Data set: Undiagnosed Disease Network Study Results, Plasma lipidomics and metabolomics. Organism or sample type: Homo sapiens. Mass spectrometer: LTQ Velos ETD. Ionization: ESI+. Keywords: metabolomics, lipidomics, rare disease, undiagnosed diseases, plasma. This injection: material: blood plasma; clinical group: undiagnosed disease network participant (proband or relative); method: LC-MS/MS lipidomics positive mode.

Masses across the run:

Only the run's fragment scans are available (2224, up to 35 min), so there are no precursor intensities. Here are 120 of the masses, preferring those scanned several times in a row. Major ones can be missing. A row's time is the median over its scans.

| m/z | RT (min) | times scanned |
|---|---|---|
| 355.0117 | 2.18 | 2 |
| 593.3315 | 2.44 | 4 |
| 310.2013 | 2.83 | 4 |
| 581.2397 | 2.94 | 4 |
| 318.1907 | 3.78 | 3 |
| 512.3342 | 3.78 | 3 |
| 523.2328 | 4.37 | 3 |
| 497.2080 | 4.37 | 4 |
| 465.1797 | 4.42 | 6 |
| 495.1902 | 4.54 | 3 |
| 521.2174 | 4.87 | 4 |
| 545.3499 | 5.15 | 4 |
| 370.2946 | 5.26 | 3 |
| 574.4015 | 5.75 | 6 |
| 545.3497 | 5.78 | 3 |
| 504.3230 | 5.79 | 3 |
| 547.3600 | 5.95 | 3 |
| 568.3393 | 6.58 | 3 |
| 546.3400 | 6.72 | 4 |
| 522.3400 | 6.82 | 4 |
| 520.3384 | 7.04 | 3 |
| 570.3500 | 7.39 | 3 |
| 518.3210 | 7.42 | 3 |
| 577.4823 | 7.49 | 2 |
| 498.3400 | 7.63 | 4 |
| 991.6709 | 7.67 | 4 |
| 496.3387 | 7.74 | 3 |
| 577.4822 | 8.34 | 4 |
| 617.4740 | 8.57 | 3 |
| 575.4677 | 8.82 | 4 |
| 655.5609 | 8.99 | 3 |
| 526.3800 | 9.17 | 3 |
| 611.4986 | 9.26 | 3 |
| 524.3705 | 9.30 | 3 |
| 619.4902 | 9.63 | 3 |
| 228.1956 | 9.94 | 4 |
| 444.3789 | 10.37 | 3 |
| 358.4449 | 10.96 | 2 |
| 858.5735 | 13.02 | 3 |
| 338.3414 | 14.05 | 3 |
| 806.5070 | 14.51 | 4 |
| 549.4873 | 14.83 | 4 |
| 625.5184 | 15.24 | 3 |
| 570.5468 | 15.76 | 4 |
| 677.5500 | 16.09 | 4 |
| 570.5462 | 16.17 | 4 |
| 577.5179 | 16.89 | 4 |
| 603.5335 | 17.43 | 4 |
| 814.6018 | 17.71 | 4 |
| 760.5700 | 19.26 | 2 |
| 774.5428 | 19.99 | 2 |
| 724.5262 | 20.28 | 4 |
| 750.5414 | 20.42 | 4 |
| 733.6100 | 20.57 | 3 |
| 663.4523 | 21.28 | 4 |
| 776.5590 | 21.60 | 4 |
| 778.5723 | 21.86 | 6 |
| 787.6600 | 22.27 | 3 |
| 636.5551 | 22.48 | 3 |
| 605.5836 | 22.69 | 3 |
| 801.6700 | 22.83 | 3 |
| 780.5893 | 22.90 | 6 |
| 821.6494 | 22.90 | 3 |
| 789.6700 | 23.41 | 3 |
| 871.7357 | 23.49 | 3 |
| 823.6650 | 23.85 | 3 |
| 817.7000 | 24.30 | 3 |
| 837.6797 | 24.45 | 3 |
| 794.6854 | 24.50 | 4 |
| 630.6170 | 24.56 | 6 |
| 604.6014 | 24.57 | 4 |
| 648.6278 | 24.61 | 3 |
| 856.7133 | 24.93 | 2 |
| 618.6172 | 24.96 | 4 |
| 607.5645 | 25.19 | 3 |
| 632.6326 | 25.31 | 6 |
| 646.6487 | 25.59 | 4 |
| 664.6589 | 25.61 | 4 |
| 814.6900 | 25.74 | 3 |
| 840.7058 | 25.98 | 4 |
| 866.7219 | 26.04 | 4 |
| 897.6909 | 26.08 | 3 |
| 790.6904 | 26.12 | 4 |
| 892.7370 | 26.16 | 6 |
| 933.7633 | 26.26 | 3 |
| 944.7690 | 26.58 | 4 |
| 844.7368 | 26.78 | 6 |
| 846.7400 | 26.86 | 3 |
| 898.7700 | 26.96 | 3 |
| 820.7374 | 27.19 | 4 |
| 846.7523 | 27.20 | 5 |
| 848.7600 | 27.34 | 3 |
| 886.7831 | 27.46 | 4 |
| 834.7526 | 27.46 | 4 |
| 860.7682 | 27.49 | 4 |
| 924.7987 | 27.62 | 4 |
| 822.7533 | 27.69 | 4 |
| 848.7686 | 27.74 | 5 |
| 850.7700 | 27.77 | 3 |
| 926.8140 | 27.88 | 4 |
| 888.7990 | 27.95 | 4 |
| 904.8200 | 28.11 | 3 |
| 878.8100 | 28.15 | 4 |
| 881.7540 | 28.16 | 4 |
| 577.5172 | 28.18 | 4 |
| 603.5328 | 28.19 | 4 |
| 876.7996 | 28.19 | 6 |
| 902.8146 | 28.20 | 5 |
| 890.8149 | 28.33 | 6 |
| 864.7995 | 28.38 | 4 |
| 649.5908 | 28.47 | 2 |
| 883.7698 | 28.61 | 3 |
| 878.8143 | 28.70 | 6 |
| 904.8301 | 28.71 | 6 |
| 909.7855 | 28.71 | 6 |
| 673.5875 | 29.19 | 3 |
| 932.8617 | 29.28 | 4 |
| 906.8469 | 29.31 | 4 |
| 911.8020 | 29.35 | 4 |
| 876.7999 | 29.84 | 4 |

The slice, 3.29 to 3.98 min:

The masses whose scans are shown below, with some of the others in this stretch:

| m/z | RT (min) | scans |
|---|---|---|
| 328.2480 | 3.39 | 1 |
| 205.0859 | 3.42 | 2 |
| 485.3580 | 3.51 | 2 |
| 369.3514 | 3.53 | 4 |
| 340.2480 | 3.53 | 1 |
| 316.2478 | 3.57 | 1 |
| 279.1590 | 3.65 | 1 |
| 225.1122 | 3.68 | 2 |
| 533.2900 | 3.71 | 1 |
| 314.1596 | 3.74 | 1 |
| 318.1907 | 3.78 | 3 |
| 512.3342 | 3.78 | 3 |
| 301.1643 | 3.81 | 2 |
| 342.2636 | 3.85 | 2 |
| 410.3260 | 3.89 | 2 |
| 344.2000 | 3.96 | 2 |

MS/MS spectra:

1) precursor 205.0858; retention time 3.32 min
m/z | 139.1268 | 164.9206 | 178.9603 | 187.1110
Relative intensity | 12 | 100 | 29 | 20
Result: Best ion formula, uncertain: C12H13O3+. A better scan would help confirm this.

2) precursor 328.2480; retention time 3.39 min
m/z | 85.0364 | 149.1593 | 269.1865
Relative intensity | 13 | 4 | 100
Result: Composition C18H34NO4+; not identified further. A better scan would help confirm this. Some main peaks are unassigned, so the spectrum may be mixed.

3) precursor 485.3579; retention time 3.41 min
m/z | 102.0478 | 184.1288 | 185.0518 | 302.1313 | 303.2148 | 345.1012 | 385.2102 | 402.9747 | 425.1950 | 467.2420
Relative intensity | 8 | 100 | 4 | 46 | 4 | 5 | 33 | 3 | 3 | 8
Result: Composition C26H49N2O6+; not identified further. A better scan would help confirm this. Some main peaks are unassigned, so the spectrum may be mixed.

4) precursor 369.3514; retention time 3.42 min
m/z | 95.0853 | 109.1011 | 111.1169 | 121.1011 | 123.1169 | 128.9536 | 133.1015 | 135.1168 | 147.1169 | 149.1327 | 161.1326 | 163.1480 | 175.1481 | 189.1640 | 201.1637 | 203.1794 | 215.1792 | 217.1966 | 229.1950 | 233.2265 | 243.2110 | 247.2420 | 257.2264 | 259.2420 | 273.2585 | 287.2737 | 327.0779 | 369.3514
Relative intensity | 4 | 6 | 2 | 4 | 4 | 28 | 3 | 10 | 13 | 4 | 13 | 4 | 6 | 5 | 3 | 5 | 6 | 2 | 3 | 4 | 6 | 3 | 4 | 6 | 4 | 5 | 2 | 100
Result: [M+H-H2O]+ of C27H46O; best candidate, uncertain: Cholesterol, CC(C)CCCC(C)C1CCC2C3CC=C4CC(O)CCC4(C)C3CCC12C. Estimated probability 0.60. Likely class: Steroids and steroid derivatives.
Possible structures for C27H46O [M+H-H2O]+ (probability):
Cholesterol, CC(C)CCCC(C)C1CCC2C3CC=C4CC(O)CCC4(C)C3CCC12C 60%
something else 40%
Assigned peaks:
369.3514: precursor
287.2737: C21H35+ (C6H10 lost)
273.2585: C20H33+ (C7H12 lost)
259.2420: C19H31+ (C8H14 lost)
257.2264: C19H29+ (C8H16 lost)
247.2420: C18H31+ (C9H14 lost)
243.2110: C18H27+ (C9H18 lost)
233.2265: C17H29+ (C10H16 lost)
229.1950: C17H25+ (C10H20 lost)
215.1792: C16H23+ (C11H22 lost)
203.1794: C15H23+ (C12H22 lost)
201.1637: C15H21+ (C12H24 lost)
189.1640: C14H21+ (C13H24 lost)
175.1481: C13H19+ (C14H26 lost)
163.1480: C12H19+
161.1326: C12H17+
149.1327: C11H17+
147.1169: C11H15+
135.1168: C10H15+
133.1015: C10H13+
123.1169: C9H15+
121.1011: C9H13+
111.1169: C8H15+
109.1011: C8H13+
95.0853: C7H11+

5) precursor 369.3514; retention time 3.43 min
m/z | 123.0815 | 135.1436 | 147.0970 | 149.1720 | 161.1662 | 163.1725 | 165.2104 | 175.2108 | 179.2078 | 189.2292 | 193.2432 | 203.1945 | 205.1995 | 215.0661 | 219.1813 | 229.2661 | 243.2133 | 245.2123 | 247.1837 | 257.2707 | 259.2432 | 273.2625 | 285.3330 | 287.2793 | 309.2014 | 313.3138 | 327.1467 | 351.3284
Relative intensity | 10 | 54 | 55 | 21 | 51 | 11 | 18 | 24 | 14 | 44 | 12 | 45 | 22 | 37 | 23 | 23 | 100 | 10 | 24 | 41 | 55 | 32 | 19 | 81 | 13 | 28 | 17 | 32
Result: Composition C27H45+; not identified further. A better scan would help confirm this. Some main peaks are unassigned, so the spectrum may be mixed.

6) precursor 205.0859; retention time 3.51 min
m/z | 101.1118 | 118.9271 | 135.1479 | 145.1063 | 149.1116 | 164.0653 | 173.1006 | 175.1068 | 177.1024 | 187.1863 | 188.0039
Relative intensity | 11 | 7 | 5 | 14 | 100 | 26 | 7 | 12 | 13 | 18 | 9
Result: Best ion formula, uncertain: C12H13O3+. A better scan would help confirm this. Some main peaks are unassigned, so the spectrum may be mixed.

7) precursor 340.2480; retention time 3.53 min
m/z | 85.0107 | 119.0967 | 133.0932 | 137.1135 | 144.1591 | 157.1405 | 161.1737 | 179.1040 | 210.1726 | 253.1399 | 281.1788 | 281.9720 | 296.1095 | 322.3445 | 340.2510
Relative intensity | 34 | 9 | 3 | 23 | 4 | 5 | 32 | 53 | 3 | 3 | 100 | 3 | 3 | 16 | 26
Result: Best ion formula, uncertain: C19H34NO4+. A better scan would help confirm this. Some main peaks are unassigned, so the spectrum may be mixed.

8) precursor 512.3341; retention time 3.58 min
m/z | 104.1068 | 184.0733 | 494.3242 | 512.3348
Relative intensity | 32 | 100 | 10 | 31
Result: Tentatively the lipid LPC 16:0;O (C24H50NO8P, [M+H]+). Estimated probability 0.99.
Assigned peaks:
512.3348: precursor
494.3242: C24H49NO7P+ (H2O lost)
184.0733: C5H15NO4P+
104.1068: C5H14NO+

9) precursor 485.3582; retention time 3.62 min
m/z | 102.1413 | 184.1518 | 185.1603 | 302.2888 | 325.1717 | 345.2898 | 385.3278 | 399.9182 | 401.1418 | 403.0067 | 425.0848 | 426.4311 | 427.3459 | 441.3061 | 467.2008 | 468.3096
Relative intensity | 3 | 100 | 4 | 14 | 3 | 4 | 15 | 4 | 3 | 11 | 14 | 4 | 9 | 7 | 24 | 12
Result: Best ion formula, uncertain: C26H49N2O6+. A better scan would help confirm this. Some main peaks are unassigned, so the spectrum may be mixed.

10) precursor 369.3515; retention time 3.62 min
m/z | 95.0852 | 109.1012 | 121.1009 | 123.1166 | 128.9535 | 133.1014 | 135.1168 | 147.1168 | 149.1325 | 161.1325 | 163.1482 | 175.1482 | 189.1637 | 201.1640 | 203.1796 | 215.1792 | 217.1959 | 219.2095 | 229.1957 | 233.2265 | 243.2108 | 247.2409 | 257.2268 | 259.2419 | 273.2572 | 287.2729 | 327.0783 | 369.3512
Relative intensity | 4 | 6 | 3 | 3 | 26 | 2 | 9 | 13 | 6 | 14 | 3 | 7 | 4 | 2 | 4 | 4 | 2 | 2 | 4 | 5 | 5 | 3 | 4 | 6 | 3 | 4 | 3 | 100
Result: [M+H-H2O]+ of C27H46O; best candidate, uncertain: Cholesterol, CC(C)CCCC(C)C1CCC2C3CC=C4CC(O)CCC4(C)C3CCC12C. Estimated probability 0.60. Likely class: Steroids and steroid derivatives.
Possible structures for C27H46O [M+H-H2O]+ (probability):
Cholesterol, CC(C)CCCC(C)C1CCC2C3CC=C4CC(O)CCC4(C)C3CCC12C 60%
something else 40%
Assigned peaks:
369.3512: precursor
287.2729: C21H35+ (C6H10 lost)
273.2572: C20H33+ (C7H12 lost)
259.2419: C19H31+ (C8H14 lost)
257.2268: C19H29+ (C8H16 lost)
247.2409: C18H31+ (C9H14 lost)
243.2108: C18H27+ (C9H18 lost)
233.2265: C17H29+ (C10H16 lost)
229.1957: C17H25+ (C10H20 lost)
217.1959: C16H25+ (C11H20 lost)
215.1792: C16H23+ (C11H22 lost)
203.1796: C15H23+ (C12H22 lost)
201.1640: C15H21+ (C12H24 lost)
189.1637: C14H21+ (C13H24 lost)
175.1482: C13H19+ (C14H26 lost)
163.1482: C12H19+
161.1325: C12H17+
149.1325: C11H17+
147.1168: C11H15+
135.1168: C10H15+
133.1014: C10H13+
123.1166: C9H15+
121.1009: C9H13+
109.1012: C8H13+
95.0852: C7H11+

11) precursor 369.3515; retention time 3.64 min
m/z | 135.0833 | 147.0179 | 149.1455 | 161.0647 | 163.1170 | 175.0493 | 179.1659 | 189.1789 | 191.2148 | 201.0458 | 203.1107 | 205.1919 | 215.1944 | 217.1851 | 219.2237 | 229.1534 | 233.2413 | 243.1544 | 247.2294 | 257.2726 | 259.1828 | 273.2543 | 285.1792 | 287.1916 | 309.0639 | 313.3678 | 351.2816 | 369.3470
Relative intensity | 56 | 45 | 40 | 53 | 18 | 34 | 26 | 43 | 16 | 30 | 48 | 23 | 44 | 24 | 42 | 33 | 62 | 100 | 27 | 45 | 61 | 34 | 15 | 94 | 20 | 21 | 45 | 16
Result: Composition C27H45+; not identified further. A better scan would help confirm this. Some main peaks are unassigned, so the spectrum may be mixed.

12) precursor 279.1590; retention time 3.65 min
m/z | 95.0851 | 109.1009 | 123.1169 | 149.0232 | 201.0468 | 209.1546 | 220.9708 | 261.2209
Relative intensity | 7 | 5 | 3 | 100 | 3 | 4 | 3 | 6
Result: Ion C16H23O4+, likely [M+H]+ of C16H22O4; structure open. Estimated probability 0.94. Likely class: Benzene and substituted derivatives.
Assigned peaks:
149.0232: C8H5O3+ (C8H18O lost)
109.1009: C8H13+ (C8H10O4 lost)
95.0851: C7H11+ (C9H12O4 lost)

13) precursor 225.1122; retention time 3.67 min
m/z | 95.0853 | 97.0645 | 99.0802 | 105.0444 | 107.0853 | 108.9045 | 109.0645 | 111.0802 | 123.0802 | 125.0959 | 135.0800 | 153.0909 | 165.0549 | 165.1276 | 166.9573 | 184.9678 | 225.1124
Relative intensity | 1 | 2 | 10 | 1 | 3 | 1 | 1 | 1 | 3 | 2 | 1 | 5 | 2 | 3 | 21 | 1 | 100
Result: Ion C12H17O4+, likely [M+H]+ of C12H16O4; structure open. A better scan would help confirm this. Estimated probability 0.87.
Assigned peaks:
225.1124: precursor
165.0549: C9H9O3+ (C3H8O lost)
153.0909: C9H13O2+ (C3H4O2 lost)
135.0800: C9H11O+ (C3H6O3 lost)
125.0959: C8H13O+ (C4H4O3 lost)
123.0802: C8H11O+ (C4H6O3 lost)
111.0802: C7H11O+ (C5H6O3 lost)
109.0645: C7H9O+ (C5H8O3 lost)
107.0853: C8H11+ (C4H6O4 lost)
99.0802: C6H11O+ (C6H6O3 lost)
97.0645: C6H9O+ (C6H8O3 lost)

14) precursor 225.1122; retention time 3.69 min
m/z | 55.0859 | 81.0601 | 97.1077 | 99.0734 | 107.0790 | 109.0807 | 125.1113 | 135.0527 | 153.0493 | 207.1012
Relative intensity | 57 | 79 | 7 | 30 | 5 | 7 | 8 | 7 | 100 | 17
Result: Best ion formula, uncertain: C12H17O4+. A better scan would help confirm this. Some main peaks are unassigned, so the spectrum may be mixed.

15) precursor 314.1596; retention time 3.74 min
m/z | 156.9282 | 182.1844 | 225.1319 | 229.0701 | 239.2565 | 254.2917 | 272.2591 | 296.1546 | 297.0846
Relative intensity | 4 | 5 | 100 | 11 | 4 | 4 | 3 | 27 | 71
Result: Best ion formula, uncertain: C15H24NO6+. A better scan would help confirm this.

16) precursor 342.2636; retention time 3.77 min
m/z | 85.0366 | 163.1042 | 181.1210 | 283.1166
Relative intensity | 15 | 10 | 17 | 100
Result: Best ion formula, uncertain: C19H36NO4+. A better scan would help confirm this. Some main peaks are unassigned, so the spectrum may be mixed.

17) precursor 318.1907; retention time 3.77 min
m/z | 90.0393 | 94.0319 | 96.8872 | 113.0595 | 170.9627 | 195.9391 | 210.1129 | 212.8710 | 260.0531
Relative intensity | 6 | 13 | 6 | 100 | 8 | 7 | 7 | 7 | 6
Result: Ion C15H28NO6+, likely [M+NH4]+ of C15H24O6; structure open. A better scan would help confirm this. Estimated probability 0.87.
Assigned peaks:
113.0595: C6H9O2+

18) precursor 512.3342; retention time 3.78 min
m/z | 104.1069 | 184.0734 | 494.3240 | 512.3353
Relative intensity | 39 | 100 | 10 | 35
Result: Tentatively the lipid LPC 16:0;O (C24H50NO8P, [M+H]+). Estimated probability 0.99.
Assigned peaks:
512.3353: precursor
494.3240: C24H49NO7P+ (H2O lost)
184.0734: C5H15NO4P+
104.1069: C5H14NO+

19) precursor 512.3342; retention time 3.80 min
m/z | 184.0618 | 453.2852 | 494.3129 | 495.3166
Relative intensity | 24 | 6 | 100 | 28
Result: Composition C24H51NO8P+; not identified further. A better scan would help confirm this. Some main peaks are unassigned, so the spectrum may be mixed.

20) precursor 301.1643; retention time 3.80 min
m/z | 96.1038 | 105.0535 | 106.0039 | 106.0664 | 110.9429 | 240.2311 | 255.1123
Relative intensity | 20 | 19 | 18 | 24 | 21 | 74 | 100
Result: Best ion formula, uncertain: C15H25O6+. This ion alone may not settle the call.

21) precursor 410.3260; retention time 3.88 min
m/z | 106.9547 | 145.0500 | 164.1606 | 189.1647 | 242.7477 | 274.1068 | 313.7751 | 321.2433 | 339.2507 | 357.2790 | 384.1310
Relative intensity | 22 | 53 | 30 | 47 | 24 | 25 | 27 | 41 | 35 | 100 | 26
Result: [M+NH4]+ of C24H40O4; a weak lead is ChenoDeoxyCholic acid, CC(CCC(=O)O)C1CCC2C3C(O)CC4CC(O)CCC4(C)C3CCC12C or something close to it.

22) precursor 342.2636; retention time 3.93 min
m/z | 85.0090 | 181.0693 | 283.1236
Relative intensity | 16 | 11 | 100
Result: Best ion formula, uncertain: C19H36NO4+. A better scan would help confirm this. Some main peaks are unassigned, so the spectrum may be mixed.

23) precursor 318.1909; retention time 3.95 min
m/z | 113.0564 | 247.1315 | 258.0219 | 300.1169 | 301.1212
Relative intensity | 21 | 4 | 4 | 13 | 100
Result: Composition C15H28NO6+; not identified further. A better scan would help confirm this. Some main peaks are unassigned, so the spectrum may be mixed.

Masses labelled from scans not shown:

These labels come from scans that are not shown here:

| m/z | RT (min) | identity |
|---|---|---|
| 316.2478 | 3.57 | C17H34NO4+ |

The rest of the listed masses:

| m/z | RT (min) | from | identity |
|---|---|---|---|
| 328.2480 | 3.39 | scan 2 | probably C18H34NO4+ (the spectrum may be mixed) |
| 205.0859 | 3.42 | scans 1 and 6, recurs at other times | tentatively C12H13O3+ (perhaps background, or a peak's tail) |
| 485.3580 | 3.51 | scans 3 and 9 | probably C26H49N2O6+ (the spectrum may be mixed) |
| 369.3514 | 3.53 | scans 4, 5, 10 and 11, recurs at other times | tentatively Cholesterol, C27H46O [M+H-H2O]+ (perhaps background, or a peak's tail) |
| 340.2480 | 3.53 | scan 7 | tentatively C19H34NO4+ (the spectrum may be mixed) |
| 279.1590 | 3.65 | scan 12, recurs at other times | probably C16H22O4 [M+H]+ (perhaps background, or a peak's tail) |
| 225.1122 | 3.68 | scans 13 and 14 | probably C12H16O4 [M+H]+ |
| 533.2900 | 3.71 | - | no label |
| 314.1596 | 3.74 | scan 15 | tentatively C15H24NO6+ |
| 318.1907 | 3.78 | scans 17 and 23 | probably C15H24O6 [M+NH4]+ |
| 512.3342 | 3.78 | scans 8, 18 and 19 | tentatively LPC 16:0;O, C24H50NO8P [M+H]+ |
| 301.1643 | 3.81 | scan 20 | tentatively C15H25O6+ |
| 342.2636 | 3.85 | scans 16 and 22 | tentatively C19H36NO4+ (the spectrum may be mixed) |
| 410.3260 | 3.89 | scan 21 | tentatively ChenoDeoxyCholic acid or an isomer, C24H40O4 [M+NH4]+ |
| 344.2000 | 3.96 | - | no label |